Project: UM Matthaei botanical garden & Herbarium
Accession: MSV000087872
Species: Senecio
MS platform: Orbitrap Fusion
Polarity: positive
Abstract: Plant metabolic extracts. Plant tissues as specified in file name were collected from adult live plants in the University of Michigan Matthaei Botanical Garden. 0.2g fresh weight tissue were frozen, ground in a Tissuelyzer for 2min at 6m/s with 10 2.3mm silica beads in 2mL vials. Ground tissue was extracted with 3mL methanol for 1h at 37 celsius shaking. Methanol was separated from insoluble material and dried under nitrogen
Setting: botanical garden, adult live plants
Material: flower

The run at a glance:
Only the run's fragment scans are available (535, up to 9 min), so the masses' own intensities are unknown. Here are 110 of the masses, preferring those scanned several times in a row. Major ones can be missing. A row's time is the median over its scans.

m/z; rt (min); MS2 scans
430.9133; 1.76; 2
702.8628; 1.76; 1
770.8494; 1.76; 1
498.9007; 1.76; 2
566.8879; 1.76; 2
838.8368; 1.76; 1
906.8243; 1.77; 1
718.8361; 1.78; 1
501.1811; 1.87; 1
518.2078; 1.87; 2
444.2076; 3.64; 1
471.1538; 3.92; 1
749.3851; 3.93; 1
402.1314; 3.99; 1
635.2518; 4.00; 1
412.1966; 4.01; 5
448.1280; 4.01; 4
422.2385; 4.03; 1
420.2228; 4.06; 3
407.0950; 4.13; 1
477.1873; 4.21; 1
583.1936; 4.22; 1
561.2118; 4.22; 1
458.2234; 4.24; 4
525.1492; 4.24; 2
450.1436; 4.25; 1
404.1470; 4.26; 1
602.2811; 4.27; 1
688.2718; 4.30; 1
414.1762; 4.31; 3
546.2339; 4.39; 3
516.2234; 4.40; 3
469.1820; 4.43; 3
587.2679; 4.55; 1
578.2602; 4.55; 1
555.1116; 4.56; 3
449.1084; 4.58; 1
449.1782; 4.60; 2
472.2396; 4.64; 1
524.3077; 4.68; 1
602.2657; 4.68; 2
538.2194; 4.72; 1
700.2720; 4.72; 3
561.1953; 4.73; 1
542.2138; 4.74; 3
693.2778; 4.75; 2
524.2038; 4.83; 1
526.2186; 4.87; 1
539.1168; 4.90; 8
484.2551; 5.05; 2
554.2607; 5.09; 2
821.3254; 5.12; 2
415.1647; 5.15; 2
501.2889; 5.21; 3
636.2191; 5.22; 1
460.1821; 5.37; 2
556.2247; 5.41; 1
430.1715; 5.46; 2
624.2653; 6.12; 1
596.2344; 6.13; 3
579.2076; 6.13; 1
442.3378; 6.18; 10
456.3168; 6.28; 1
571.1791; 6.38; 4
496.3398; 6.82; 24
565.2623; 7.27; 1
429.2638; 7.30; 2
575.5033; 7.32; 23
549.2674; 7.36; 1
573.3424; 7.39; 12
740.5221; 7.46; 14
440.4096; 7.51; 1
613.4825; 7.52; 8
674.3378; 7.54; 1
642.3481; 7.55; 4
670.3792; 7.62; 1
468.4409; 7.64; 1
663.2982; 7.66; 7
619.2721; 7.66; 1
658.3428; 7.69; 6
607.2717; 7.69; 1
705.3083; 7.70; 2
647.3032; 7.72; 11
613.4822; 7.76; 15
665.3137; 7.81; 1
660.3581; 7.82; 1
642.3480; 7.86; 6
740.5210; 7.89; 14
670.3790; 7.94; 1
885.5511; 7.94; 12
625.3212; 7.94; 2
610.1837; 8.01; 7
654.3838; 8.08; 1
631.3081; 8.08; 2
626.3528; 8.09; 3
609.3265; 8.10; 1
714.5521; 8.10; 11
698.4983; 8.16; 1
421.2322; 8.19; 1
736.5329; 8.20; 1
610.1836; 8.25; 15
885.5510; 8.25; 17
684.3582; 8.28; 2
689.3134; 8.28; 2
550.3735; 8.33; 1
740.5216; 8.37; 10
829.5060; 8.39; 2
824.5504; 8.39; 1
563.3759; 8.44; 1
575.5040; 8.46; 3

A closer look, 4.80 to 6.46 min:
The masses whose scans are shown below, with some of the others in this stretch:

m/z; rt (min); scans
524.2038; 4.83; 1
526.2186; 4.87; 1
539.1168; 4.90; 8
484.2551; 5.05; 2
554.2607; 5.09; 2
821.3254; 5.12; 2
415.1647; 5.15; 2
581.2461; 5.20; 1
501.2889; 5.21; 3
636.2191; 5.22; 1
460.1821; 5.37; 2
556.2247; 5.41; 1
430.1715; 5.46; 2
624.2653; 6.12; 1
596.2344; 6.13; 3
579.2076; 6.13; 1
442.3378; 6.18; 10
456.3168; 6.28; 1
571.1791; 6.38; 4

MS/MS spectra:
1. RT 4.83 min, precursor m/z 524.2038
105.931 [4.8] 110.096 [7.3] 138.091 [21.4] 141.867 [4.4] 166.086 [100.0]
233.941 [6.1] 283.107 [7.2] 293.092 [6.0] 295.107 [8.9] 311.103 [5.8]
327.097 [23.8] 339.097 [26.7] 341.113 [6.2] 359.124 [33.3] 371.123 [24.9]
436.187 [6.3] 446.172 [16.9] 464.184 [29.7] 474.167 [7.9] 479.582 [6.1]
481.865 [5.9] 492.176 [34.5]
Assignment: C27H30N3O8+; most likely C27H29N3O8 as [M+H]+. No structure assigned. Confidence 0.82.

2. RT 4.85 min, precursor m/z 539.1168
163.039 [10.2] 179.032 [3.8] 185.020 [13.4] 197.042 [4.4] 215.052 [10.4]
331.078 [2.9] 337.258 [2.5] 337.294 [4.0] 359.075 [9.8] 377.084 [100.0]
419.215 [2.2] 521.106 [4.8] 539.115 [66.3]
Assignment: Isochlorogenic acid A, C25H24O12, [M+Na]+, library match (level 2). SMILES O=C(C=Cc1ccc(O)c(O)c1)OC1CC(O)(C(=O)O)CC(OC(=O)C=Cc2ccc(O)c(O)c2)C1O. Compound class: Organic oxygen compounds > Organooxygen compounds.

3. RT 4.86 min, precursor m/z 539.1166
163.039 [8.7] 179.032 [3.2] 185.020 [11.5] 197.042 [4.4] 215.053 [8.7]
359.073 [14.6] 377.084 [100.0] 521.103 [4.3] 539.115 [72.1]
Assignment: [M+Na]+, C25H24O12, O=C(C=Cc1ccc(O)c(O)c1)OC1CC(O)(C(=O)O)CC(OC(=O)C=Cc2ccc(O)c(O)c2)C1O, Isochlorogenic acid A [level 2]. Class: Organic oxygen compounds > Organooxygen compounds.

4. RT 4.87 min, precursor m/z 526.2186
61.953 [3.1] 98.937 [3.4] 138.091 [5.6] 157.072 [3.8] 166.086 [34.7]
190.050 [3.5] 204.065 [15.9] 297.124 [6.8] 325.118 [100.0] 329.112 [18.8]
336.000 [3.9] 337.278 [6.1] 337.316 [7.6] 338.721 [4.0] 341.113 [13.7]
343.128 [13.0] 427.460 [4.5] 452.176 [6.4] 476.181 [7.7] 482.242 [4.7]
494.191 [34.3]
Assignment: C27H32N3O8+; most likely C27H31N3O8 as [M+H]+. No structure assigned. Confidence 0.85. Likely class: Tetrapyrroles and derivatives.

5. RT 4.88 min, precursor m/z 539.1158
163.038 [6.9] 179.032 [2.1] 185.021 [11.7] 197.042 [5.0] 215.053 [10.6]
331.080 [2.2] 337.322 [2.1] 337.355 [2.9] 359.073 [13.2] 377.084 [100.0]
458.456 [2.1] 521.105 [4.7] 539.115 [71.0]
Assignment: Level 2: Isochlorogenic acid A | C25H24O12 | [M+Na]+ | C(=Cc1ccc(O)c(O)c1)C(=O)OC1CC(O)(C(=O)O)CC(OC(=O)C=Cc2ccc(O)c(O)c2)C1O. Belongs to Organooxygen compounds.

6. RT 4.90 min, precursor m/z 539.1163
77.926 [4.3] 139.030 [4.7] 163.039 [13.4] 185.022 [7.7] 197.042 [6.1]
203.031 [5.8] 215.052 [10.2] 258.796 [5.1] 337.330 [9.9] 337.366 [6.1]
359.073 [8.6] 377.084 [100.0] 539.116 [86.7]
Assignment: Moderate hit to Isochlorogenic acid A, O=C(C=Cc1ccc(O)c(O)c1)OC1CC(O)(C(=O)O)CC(OC(=O)C=Cc2ccc(O)c(O)c2)C1O; C25H24O12 as [M+Na]+. The formula is firmer than the structure. Compound class: Organooxygen compounds.

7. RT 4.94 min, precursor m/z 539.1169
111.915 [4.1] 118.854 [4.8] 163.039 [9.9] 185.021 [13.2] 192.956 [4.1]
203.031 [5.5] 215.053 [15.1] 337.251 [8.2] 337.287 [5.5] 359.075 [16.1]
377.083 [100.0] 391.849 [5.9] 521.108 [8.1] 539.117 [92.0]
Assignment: Isochlorogenic acid A, C25H24O12, [M+Na]+, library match (level 2). SMILES O=C(C=Cc1ccc(O)c(O)c1)OC1CC(O)(C(=O)O)CC(OC(=O)C=Cc2ccc(O)c(O)c2)C1O. Belongs to Organic oxygen compounds > Organooxygen compounds.

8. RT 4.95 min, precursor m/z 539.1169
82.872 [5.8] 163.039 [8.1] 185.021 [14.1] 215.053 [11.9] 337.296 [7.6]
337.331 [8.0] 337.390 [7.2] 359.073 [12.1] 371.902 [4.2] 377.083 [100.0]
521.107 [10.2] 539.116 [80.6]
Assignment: [M+Na]+, C25H24O12, O=C(C=Cc1ccc(O)c(O)c1)OC1CC(O)(C(=O)O)CC(OC(=O)C=Cc2ccc(O)c(O)c2)C1O, Isochlorogenic acid A [level 2]. Class: Organooxygen compounds.

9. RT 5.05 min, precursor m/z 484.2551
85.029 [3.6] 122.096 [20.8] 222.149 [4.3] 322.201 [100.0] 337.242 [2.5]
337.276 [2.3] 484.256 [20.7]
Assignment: C24H38NO9+; most likely C24H37NO9 as [M+H]+. No structure assigned. Confidence 0.78.

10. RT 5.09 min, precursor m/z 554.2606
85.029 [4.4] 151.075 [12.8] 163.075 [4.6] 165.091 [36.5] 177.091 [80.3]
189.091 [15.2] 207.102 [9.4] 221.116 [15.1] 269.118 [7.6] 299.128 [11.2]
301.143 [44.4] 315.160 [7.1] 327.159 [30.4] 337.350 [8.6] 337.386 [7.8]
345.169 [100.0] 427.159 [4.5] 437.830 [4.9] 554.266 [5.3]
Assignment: Level 3: C27H36O11 | [M+NH4]+ | COc1ccc(C2Oc3c(OC)cc(CCCO)cc3C2COC2OC(CO)C(O)C(O)C2O)cc1OC or isomer. Class: 2-arylbenzofuran flavonoids.

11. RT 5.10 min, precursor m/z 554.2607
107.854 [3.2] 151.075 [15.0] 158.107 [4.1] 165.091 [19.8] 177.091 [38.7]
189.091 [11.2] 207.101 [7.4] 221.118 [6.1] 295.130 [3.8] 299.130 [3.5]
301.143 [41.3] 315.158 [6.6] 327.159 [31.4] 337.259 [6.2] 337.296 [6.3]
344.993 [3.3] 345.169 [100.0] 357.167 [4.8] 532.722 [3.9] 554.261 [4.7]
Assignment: Level 3: C27H36O11 | [M+NH4]+ | C(O)CCc1cc(OC)c2c(c1)C(COC1OC(CO)C(O)C(O)C1O)C(c1ccc(OC)c(OC)c1)O2 or isomer. (Phenylpropanoids and polyketides > 2-arylbenzofuran flavonoids)

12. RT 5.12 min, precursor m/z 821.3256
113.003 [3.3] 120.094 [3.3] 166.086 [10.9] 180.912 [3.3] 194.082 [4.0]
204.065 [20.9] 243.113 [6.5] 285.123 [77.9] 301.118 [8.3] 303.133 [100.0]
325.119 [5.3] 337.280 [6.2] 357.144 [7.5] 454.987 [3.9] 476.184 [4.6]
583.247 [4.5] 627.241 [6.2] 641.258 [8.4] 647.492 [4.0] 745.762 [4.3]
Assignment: C41H49N4O14+; most likely C41H48N4O14 as [M+H]+. No structure assigned. Confidence 0.97. Likely class: Tetrapyrroles and derivatives.
Possible structures (probability):
- 0.10 COC(=O)C1C(=O)c2c([nH]c(Cc3[nH]c(C=O)c(C)c3CCOC3OC(CO)C(O)C(O)C3O)c2C)C1c1[nH]c(C=C2NC(=O)C(C3CO3)=C2C)c(C)c1CCC(=O)O as [M+H]+ (in silico)
- 0.04 Ep-PxB-2, COC(=O)C1C(=O)c2c([nH]c(Cc3[nH]c(C=O)c(C)c3CCOC3OC(CO)C(O)C(O)C3O)c2C)C1c1[nH]c(C=C2NC(=O)C(C(O)CO)=C2C)c(C)c1CCC(=O)O as [M+H-H2O]+
- 0.03 COC(=O)C1C(=O)c2c([nH]c(Cc3[nH]c(C=O)c(C)c3CCOC3OC(CO)C=C(O)C3O)c2C)C1c1[nH]c(C=C2NC(=O)C(C(O)CO)=C2C)c(C)c1CCC(=O)O as [M+H]+ (in silico)
- 0.83 none of these

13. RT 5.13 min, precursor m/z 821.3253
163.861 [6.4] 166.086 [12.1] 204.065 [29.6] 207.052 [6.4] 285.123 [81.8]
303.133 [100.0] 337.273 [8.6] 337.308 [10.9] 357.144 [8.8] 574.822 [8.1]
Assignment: C41H49N4O14+; most likely C41H48N4O14 as [M+H]+. No structure assigned. Confidence 0.95. Likely class: Tetrapyrroles and derivatives.
Possible structures (probability):
- 0.10 COC(=O)C1C(=O)c2c([nH]c(Cc3[nH]c(C=O)c(C)c3CCOC3OC(CO)C(O)C(O)C3O)c2C)C1c1[nH]c(C=C2NC(=O)C(C3CO3)=C2C)c(C)c1CCC(=O)O as [M+H]+ (in silico)
- 0.04 Ep-PxB-2, COC(=O)C1C(=O)c2c([nH]c(Cc3[nH]c(C=O)c(C)c3CCOC3OC(CO)C(O)C(O)C3O)c2C)C1c1[nH]c(C=C2NC(=O)C(C(O)CO)=C2C)c(C)c1CCC(=O)O as [M+H-H2O]+
- 0.03 COC(=O)C1C(=O)c2c([nH]c(Cc3[nH]c(C=O)c(C)c3CCOC3OC(CO)C=C(O)C3O)c2C)C1c1[nH]c(C=C2NC(=O)C(C(O)CO)=C2C)c(C)c1CCC(=O)O as [M+H]+ (in silico)
- 0.83 none of these

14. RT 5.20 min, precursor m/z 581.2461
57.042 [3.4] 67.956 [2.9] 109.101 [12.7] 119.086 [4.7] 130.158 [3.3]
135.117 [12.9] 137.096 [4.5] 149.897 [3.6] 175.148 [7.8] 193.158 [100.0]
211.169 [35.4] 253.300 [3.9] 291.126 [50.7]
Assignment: Possibly a dimer of the ion at 291.126. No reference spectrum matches. No confident formula. Low-mass fragments fit 135.117 C10H15+, 109.101 C8H13+.

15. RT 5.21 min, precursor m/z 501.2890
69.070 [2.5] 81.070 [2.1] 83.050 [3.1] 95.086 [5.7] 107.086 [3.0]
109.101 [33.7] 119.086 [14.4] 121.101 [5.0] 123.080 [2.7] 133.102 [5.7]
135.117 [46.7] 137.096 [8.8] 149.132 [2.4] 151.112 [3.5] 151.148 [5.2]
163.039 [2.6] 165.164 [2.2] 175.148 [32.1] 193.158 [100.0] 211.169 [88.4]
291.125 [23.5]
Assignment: C25H42NO9+; most likely C25H38O9 as [M+NH4]+. No structure assigned. What was isolated is the M+1 isotope of that ion. Confidence 0.80.

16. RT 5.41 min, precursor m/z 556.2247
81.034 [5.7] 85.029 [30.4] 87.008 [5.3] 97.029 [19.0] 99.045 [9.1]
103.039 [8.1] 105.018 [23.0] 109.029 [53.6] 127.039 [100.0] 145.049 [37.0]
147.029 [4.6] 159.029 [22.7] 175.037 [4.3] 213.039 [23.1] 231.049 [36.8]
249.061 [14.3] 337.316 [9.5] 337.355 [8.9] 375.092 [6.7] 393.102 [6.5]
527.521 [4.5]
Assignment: Best ion formula, uncertain: C22H38NO15+. Confidence 0.55.

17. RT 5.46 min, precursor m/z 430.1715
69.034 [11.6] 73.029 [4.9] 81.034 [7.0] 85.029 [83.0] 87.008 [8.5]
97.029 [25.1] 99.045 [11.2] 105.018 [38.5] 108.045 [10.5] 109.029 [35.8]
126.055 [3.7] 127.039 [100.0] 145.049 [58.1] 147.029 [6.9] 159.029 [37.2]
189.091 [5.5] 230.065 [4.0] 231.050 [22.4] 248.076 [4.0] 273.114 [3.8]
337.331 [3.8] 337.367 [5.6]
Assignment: Tentatively C=CCc1ccc(OC2OC(COC(=O)CC(=O)O)C(O)C(O)C2O)c(OC)c1 or a related isomer (C19H24O10, [M+NH4]+). Confidence 0.50.
Possible structures for C19H24O10 [M+NH4]+ (probability):
- 0.26 C=CCc1ccc(OC2OC(COC(=O)CC(=O)O)C(O)C(O)C2O)c(OC)c1
- 0.74 none of these

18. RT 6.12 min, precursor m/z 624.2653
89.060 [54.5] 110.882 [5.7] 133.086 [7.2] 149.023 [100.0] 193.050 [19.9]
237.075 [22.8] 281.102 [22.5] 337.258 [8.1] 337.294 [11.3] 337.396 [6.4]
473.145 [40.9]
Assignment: C30H42NO13+; most likely C30H38O13 as [M+NH4]+. No structure assigned. Confidence 0.85.

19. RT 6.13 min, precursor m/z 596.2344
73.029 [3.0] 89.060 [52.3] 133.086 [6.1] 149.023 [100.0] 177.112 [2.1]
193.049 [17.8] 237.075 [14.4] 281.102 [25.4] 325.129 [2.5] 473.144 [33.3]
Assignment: C28H38NO13+; most likely C28H34O13 as [M+NH4]+. No structure assigned. Confidence 0.99.
Possible structures for C28H34O13 [M+NH4]+ (probability):
- 0.27 O=C(OCCOCCO)c1ccccc1C(=O)OCCOCCOC(=O)c1ccccc1C(=O)OCCOCCO
- 0.73 none of these

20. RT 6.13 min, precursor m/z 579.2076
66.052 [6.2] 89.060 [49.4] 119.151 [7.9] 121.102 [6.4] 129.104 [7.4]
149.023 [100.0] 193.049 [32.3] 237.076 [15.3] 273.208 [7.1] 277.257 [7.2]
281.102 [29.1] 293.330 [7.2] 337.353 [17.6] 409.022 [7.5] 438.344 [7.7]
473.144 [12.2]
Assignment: Elutes with scan 19, and the two masses fit one molecule, C28H34O13, as [M+NH4]+ there and [M+H]+ here. So this ion is probably C28H35O13+.
Possible structures for C28H34O13 [M+H]+ (probability):
- 0.25 O=C(OCCOCCO)c1ccccc1C(=O)OCCOCCOC(=O)c1ccccc1C(=O)OCCOCCO
- 0.75 none of these

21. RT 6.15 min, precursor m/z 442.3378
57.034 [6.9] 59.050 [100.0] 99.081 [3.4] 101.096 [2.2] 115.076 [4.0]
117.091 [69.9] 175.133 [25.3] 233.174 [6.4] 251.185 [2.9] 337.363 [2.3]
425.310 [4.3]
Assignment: [M+NH4]+ of C21H44O8, probably PPG (7), CC(O)COC(C)COC(C)COC(C)COC(C)COC(C)COC(C)CO. Confidence 0.86. Likely class: Organooxygen compounds.
Possible structures for C21H44O8 [M+NH4]+ (probability):
- 0.86 PPG (7), CC(O)COC(C)COC(C)COC(C)COC(C)COC(C)COC(C)CO
- 0.03 CC(O)COCC(C)OCC(C)OCC(C)OCC(C)OCC(C)OCC(C)O
- 0.11 none of these

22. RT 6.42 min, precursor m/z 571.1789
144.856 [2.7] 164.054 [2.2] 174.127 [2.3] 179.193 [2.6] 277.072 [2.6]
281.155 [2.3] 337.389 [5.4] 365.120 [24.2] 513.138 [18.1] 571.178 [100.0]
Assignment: Best ion formula, uncertain: C27H32NaO12+. Confidence 0.54.

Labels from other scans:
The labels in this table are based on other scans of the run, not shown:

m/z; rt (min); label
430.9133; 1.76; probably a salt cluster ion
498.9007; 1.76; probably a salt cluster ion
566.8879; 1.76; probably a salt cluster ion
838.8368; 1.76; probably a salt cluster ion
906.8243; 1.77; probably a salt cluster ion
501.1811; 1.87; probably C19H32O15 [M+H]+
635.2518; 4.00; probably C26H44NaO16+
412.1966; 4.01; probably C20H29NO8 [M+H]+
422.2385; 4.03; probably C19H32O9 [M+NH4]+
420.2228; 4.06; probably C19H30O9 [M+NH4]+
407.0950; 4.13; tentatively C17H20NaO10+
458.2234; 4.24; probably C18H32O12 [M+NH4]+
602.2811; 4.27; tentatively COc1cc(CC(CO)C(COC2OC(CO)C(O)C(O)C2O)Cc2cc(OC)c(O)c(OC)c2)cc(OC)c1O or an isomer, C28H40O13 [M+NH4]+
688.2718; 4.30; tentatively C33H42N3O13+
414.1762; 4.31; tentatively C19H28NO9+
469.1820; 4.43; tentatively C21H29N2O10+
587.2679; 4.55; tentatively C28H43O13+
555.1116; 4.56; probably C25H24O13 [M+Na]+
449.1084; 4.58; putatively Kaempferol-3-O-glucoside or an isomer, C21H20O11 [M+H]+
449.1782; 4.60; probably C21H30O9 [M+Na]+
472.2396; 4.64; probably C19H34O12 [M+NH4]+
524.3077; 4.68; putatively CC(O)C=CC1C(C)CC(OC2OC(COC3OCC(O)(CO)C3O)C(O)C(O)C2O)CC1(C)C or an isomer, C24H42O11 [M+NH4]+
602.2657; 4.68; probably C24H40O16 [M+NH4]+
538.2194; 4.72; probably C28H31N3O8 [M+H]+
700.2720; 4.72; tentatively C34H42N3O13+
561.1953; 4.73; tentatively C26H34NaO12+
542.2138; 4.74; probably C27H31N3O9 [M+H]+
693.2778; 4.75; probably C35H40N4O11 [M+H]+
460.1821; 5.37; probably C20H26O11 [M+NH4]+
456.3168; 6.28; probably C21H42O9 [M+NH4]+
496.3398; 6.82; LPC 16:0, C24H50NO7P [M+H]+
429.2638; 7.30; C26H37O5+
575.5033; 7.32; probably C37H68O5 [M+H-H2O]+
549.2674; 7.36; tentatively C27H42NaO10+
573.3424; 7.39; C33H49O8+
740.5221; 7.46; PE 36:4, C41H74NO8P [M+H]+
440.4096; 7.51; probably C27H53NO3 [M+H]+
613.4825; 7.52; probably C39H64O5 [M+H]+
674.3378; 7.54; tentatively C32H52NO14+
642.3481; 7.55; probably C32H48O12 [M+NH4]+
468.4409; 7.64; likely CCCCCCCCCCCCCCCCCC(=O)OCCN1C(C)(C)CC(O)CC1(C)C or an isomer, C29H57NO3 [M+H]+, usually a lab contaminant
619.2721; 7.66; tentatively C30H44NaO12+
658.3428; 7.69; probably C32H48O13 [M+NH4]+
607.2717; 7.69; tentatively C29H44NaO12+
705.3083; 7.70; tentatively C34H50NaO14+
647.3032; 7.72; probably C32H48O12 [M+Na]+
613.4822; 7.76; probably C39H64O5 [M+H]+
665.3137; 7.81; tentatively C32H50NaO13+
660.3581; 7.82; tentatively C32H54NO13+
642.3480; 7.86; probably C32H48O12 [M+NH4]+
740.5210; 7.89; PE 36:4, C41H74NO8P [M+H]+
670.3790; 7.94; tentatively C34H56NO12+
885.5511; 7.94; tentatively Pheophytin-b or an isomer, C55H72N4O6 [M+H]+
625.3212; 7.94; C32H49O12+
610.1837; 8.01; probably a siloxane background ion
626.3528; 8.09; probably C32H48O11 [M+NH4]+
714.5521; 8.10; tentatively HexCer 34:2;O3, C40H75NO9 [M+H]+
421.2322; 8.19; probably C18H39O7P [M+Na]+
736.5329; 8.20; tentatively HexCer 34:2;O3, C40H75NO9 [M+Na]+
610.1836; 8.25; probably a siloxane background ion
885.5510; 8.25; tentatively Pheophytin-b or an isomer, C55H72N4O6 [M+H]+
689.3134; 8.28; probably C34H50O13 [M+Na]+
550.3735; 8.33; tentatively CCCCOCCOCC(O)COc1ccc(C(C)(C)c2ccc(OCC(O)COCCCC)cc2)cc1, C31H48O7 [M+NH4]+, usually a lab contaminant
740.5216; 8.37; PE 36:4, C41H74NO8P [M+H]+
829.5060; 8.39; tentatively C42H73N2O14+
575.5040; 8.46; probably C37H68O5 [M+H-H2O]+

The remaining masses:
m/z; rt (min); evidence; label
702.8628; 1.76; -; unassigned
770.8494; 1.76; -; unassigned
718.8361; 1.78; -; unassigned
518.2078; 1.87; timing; probably [M+NH4]+ of the molecule that gives 501.1811 (C19H32O15)
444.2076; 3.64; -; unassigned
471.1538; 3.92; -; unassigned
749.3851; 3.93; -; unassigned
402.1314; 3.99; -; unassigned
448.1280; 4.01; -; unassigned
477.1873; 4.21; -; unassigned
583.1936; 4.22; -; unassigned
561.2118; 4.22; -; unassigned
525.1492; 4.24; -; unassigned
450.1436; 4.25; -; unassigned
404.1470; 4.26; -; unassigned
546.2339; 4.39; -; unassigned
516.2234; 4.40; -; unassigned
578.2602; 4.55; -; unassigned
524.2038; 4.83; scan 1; probably C27H29N3O8 [M+H]+
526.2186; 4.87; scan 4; probably C27H31N3O8 [M+H]+
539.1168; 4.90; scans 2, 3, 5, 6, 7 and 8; putatively Isochlorogenic acid A, C25H24O12 [M+Na]+
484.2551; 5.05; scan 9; probably C24H37NO9 [M+H]+
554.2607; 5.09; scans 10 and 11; tentatively COc1ccc(C2Oc3c(OC)cc(CCCO)cc3C2COC2OC(CO)C(O)C(O)C2O)cc1OC or an isomer, C27H36O11 [M+NH4]+
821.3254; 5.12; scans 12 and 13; probably C41H48N4O14 [M+H]+
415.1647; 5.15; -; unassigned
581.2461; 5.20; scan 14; unassigned
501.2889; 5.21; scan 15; perhaps an isotope peak of C25H42NO9+
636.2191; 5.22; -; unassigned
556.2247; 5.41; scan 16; tentatively C22H38NO15+
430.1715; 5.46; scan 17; tentatively C=CCc1ccc(OC2OC(COC(=O)CC(=O)O)C(O)C(O)C2O)c(OC)c1 or an isomer, C19H24O10 [M+NH4]+
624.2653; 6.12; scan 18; probably C30H38O13 [M+NH4]+
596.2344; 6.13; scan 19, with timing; probably [M+NH4]+ of the molecule that gives 579.2076 (C28H34O13)
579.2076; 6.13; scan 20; probably C28H34O13 [M+H]+
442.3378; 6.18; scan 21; likely PPG (7), C21H44O8 [M+NH4]+, usually a lab contaminant
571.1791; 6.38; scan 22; tentatively C27H32NaO12+
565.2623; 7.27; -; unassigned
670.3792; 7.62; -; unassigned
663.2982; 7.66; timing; probably [M+Na]+ of the molecule that gives 658.3428 (C32H48O13)
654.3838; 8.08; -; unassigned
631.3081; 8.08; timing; probably [M+Na]+ of the molecule that gives 626.3528 (C32H48O11)
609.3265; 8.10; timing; probably [M+H]+ of the molecule that gives 626.3528 (C32H48O11)
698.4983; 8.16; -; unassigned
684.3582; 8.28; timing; probably [M+NH4]+ of the molecule that gives 689.3134 (C34H50O13)
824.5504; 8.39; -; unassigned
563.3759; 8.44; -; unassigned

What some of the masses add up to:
- At 1.87 min, 2 masses probably come from one molecule, C19H32O15: 501.1811 [M+H]+ and 518.2078 [M+NH4]+.
- At 6.13 min, 2 masses probably come from one molecule, C28H34O13: 579.2076 [M+H]+ and 596.2344 [M+NH4]+.
- At 7.69 min, 2 masses probably come from one molecule, C32H48O13: 658.3428 [M+NH4]+ and 663.2982 [M+Na]+.
- At 8.09 min, 3 masses probably come from one molecule, C32H48O11: 626.3528 [M+NH4]+, 609.3265 [M+H]+ and 631.3081 [M+Na]+.
- At 8.28 min, 2 masses probably come from one molecule, C34H50O13: 689.3134 [M+Na]+ and 684.3582 [M+NH4]+.